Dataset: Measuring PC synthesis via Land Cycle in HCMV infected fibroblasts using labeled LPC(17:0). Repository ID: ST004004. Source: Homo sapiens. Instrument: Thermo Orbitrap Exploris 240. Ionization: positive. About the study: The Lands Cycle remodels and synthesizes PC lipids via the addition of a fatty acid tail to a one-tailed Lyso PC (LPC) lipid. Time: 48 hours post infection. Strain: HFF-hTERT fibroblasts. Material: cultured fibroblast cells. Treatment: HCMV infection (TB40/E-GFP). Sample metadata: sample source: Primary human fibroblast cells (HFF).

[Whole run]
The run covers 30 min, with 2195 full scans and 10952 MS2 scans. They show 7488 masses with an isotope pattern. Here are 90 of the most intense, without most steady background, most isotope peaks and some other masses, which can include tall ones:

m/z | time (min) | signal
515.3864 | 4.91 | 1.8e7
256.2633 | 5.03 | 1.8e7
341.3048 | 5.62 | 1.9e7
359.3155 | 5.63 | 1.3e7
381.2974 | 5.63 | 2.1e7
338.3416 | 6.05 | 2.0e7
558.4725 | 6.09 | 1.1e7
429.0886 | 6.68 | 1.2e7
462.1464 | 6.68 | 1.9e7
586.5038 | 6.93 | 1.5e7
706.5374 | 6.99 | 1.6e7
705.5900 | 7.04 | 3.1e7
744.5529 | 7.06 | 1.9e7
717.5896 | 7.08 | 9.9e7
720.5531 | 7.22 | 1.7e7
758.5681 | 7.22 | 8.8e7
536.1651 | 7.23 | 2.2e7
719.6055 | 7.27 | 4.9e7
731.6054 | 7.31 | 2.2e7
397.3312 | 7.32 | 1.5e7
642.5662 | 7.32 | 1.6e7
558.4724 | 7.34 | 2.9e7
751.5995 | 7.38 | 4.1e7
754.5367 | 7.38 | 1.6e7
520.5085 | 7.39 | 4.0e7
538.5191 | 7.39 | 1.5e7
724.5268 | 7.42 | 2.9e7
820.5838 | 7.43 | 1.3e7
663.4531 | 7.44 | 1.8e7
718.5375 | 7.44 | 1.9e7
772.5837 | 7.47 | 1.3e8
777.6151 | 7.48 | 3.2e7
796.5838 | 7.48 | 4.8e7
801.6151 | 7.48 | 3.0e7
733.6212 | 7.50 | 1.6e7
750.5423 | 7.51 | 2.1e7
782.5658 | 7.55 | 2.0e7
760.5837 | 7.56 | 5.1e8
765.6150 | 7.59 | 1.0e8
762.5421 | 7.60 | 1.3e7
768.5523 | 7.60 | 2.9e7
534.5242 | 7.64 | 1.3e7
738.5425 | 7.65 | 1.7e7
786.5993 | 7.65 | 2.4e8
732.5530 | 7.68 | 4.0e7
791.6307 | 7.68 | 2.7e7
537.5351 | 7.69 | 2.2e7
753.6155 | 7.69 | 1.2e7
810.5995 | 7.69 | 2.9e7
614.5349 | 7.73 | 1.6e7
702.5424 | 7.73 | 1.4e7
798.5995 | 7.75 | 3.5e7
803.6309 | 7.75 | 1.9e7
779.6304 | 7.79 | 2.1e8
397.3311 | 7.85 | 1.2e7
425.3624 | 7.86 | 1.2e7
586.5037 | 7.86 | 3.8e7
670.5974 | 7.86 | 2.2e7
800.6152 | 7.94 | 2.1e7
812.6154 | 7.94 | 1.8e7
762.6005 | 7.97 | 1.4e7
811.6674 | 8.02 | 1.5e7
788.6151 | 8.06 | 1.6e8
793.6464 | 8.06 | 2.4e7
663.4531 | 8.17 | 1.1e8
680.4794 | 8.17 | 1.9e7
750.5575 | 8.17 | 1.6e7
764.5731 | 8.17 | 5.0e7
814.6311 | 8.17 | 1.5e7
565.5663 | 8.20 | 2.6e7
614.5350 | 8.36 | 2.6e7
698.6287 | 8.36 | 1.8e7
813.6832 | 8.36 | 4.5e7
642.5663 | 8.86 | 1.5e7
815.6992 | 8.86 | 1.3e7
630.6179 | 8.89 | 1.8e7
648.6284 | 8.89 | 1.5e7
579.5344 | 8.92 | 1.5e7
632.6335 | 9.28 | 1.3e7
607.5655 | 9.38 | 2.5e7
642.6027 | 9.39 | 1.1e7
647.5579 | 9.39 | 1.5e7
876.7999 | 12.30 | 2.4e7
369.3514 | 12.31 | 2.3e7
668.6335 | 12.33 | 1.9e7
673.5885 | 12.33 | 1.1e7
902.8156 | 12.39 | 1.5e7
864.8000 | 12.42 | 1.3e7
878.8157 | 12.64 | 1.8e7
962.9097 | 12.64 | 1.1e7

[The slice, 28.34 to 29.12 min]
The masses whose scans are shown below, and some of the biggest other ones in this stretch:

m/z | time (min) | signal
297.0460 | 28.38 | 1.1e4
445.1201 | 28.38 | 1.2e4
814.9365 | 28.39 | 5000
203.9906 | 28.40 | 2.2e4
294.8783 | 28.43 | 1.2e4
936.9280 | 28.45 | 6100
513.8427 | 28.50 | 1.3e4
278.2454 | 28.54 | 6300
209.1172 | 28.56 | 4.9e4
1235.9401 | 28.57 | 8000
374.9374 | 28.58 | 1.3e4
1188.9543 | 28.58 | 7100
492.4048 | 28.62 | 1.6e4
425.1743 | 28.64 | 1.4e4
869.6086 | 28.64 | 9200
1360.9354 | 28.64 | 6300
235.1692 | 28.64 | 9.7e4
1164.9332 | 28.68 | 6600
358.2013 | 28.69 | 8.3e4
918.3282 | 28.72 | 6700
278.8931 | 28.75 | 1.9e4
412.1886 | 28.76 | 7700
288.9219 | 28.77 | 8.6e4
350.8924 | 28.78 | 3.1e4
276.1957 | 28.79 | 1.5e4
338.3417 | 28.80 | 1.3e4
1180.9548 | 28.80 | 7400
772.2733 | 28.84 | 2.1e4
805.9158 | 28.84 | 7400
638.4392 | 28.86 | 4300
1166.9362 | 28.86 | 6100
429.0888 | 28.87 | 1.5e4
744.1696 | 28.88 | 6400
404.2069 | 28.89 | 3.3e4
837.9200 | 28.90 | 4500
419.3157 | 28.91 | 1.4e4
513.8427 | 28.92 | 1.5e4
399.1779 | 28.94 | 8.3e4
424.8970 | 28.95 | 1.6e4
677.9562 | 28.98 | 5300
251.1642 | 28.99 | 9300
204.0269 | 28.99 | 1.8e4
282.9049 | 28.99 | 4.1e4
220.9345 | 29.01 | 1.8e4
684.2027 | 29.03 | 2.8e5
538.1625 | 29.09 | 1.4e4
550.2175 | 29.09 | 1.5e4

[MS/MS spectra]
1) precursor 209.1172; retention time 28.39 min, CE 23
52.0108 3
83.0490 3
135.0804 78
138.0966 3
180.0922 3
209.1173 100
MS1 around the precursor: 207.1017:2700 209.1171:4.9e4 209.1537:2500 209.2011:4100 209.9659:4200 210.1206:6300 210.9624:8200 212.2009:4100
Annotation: Composition C12H17O3+; not identified further.
Annotated peaks: m/z 135.0804 C9H11O+ (C3H6O2 lost); m/z 209.1173 C12H17O3+ precursor

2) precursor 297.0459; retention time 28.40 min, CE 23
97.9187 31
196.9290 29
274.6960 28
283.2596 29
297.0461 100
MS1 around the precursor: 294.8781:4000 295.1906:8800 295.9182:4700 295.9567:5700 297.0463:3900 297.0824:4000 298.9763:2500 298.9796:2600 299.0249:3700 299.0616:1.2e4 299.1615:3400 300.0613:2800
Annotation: Likely inorganic or metal-containing ion. The spectrum may be mixed.

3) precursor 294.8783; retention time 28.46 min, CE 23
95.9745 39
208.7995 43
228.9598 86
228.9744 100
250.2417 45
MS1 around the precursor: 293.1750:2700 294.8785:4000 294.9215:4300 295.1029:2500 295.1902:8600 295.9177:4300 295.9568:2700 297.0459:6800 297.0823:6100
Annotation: Likely inorganic or metal-containing ion. The spectrum may be mixed.

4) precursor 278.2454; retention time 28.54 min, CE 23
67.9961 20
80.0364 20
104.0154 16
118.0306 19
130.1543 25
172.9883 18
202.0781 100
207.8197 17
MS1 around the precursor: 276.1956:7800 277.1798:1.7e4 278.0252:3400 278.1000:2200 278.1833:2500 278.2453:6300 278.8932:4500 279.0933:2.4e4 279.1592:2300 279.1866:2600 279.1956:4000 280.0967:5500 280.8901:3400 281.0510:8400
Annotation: Ion formula probably C16H33NNaO+. This ion alone may not settle the call. Some main peaks are unassigned, so the spectrum may be mixed. The spectrum may be mixed.

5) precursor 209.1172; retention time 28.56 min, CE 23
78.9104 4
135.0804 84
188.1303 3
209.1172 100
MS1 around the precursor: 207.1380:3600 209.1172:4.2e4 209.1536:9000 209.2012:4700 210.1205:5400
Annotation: Composition C12H17O3+; not identified further.
Annotated peaks: m/z 135.0804 C9H11O+ (C3H6O2 lost); m/z 209.1172 C12H17O3+ precursor

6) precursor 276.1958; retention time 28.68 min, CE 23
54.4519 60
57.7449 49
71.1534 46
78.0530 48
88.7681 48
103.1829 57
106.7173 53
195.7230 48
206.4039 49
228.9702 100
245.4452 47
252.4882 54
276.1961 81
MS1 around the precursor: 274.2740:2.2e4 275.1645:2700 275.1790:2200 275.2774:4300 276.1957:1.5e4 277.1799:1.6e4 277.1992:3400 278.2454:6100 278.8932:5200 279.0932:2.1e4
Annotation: Ion formula probably C17H26NO2+. This ion alone may not settle the call. Some main peaks are unassigned, so the spectrum may be mixed.

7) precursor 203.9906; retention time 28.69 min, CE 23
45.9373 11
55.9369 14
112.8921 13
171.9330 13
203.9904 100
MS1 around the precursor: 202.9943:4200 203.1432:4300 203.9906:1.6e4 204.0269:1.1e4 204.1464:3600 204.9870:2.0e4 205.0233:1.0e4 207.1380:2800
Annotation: Likely inorganic or metal-containing ion.

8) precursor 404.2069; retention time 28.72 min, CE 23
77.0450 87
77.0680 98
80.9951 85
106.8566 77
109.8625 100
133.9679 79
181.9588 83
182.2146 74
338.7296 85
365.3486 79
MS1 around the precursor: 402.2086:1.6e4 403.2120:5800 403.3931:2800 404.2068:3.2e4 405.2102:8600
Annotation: Ion formula probably C22H30NO6+. This ion alone may not settle the call. Some main peaks are unassigned, so the spectrum may be mixed.

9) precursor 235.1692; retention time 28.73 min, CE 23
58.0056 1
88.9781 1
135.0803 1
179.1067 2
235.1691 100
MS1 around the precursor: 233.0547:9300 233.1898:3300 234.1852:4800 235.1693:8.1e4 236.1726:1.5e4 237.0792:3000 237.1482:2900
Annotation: Ion formula probably C15H23O2+.
Candidates for C15H22O2 [M+H]+, with the chance of each: 15% 3,5-Ditert-butyl-4-hydroxybenzaldehyde, CC(C)(C)c1cc(C=O)cc(C(C)(C)C)c1O; 10% 3,5-Di-tert-butylsalicylaldehyde, CC(C)(C)c1cc(C=O)c(O)c(C(C)(C)C)c1; 75% not listed
Annotated peaks: m/z 135.0803 C9H11O+; m/z 179.1067 C11H15O2+ (C4H8 lost); m/z 235.1691 C15H23O2+ precursor

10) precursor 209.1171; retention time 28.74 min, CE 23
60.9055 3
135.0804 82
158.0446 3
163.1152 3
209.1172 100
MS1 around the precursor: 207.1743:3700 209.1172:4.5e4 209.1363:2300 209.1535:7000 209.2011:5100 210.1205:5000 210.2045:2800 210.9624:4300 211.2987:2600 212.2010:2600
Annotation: Composition C12H17O3+; not identified further.
Candidates for C12H16O3 [M+H]+, with the chance of each: 15% 3-(4-hydroxy-2,6-dimethylphenyl)-2-methylpropanoic acid, Cc1cc(O)cc(C)c1CC(C)C(=O)O; 5% 3-(3-hydroxy-2,4-dimethylphenyl)-2-methylpropanoic acid, Cc1ccc(CC(C)C(=O)O)c(C)c1O; 80% not listed
Annotated peaks: m/z 135.0804 C9H11O+ (C3H6O2 lost); m/z 209.1172 C12H17O3+ precursor

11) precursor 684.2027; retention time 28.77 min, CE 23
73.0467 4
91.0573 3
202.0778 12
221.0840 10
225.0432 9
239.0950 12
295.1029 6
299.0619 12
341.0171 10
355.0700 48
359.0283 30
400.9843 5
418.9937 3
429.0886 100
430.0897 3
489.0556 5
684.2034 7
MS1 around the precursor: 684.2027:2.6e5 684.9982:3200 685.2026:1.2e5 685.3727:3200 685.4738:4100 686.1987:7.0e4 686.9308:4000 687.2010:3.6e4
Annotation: Likely siloxane background ion.

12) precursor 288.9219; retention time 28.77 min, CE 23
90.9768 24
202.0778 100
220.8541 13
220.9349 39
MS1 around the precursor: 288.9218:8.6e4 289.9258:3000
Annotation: Likely inorganic or metal-containing ion. This scan alone may not settle the call.

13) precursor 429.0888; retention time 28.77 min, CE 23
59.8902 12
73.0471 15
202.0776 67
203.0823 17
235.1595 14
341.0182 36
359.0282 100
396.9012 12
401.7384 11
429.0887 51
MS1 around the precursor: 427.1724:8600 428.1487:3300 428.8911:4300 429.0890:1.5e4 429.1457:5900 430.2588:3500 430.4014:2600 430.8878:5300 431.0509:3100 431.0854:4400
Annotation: Likely siloxane background ion.

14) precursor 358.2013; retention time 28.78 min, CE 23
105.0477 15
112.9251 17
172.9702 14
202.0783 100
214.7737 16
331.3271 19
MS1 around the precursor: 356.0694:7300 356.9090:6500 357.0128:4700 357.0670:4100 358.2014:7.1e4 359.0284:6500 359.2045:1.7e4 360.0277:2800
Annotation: Ion formula probably C21H28NO4+. This ion alone may not settle the call. Some main peaks are unassigned, so the spectrum may be mixed.

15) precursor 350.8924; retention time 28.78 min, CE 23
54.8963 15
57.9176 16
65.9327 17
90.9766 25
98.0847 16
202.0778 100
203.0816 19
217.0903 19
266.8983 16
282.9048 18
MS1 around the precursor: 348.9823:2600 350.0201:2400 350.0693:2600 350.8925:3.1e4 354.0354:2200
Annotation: Likely inorganic or metal-containing ion. This scan alone may not settle the call.

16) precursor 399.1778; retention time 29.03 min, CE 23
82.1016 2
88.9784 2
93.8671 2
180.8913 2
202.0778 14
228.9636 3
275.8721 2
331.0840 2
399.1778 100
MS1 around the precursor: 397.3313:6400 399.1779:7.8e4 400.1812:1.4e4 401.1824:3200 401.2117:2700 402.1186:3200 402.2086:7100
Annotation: Formula candidates: C16H32O9P+, score 0.21.

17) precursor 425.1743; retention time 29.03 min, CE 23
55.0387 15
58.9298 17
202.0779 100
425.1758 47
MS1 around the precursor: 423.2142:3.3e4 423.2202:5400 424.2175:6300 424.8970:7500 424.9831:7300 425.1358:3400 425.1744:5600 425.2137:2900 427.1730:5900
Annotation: Ion formula probably C28H25O4+. The spectrum may be mixed.
Candidates for C28H24O4 [M+H]+, with the chance of each: 15% COC(OC)(C(=O)c1ccccc1)C1C=CC(c2ccccc2)=C(c2ccccc2)C1=O; 85% not listed
Annotated peaks: m/z 202.0779 C16H10+•; m/z 425.1758 C28H25O4+ precursor

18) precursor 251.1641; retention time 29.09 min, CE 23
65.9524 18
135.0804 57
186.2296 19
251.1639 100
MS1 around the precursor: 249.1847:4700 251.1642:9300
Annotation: Composition C15H23O3+; not identified further.
Annotated peaks: m/z 135.0804 C9H11O+; m/z 251.1639 C15H23O3+ precursor

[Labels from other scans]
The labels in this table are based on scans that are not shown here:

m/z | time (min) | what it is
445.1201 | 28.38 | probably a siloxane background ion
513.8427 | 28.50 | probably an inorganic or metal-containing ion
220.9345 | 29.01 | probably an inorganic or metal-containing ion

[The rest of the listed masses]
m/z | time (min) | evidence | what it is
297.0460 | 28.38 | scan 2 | probably an inorganic or metal-containing ion
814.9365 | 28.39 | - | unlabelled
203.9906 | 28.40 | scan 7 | probably an inorganic or metal-containing ion
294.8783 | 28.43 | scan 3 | probably an inorganic or metal-containing ion
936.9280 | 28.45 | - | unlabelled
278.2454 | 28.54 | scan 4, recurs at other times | tentatively C16H33NNaO+ (the spectrum may be mixed) (perhaps background, or a peak's tail)
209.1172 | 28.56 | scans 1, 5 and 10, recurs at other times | C12H17O3+ (perhaps background, or a peak's tail)
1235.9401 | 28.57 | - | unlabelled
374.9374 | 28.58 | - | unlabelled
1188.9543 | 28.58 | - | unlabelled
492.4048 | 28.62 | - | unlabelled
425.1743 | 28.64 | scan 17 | tentatively C28H25O4+ (the spectrum may be mixed)
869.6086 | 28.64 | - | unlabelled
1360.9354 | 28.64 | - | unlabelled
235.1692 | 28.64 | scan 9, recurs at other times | tentatively C15H23O2+ (perhaps background, or a peak's tail)
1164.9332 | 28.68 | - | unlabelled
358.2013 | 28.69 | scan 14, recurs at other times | tentatively C21H28NO4+ (the spectrum may be mixed) (perhaps background, or a peak's tail)
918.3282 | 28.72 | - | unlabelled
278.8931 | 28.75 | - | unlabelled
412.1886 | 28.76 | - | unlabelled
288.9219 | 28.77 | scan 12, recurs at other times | probably an inorganic or metal-containing ion (perhaps background, or a peak's tail)
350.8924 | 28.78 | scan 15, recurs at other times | probably an inorganic or metal-containing ion (perhaps background, or a peak's tail)
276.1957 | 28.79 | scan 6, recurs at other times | tentatively C17H26NO2+ (the spectrum may be mixed) (perhaps background, or a peak's tail)
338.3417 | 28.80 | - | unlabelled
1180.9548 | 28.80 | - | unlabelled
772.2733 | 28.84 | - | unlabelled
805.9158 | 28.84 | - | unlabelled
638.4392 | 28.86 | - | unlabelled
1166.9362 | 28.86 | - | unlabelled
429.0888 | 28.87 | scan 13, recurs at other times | probably a siloxane background ion (perhaps background, or a peak's tail)
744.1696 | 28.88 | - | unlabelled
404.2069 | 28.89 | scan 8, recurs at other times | tentatively C22H30NO6+ (the spectrum may be mixed) (perhaps background, or a peak's tail)
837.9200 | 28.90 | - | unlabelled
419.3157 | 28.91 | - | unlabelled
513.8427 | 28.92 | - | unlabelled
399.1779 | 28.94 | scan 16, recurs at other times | unlabelled (perhaps background, or a peak's tail)
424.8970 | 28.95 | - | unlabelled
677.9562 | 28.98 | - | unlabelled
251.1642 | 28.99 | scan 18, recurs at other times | C15H23O3+ (perhaps background, or a peak's tail)
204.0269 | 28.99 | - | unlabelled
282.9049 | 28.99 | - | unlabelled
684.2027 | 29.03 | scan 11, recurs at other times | probably a siloxane background ion (perhaps background, or a peak's tail)
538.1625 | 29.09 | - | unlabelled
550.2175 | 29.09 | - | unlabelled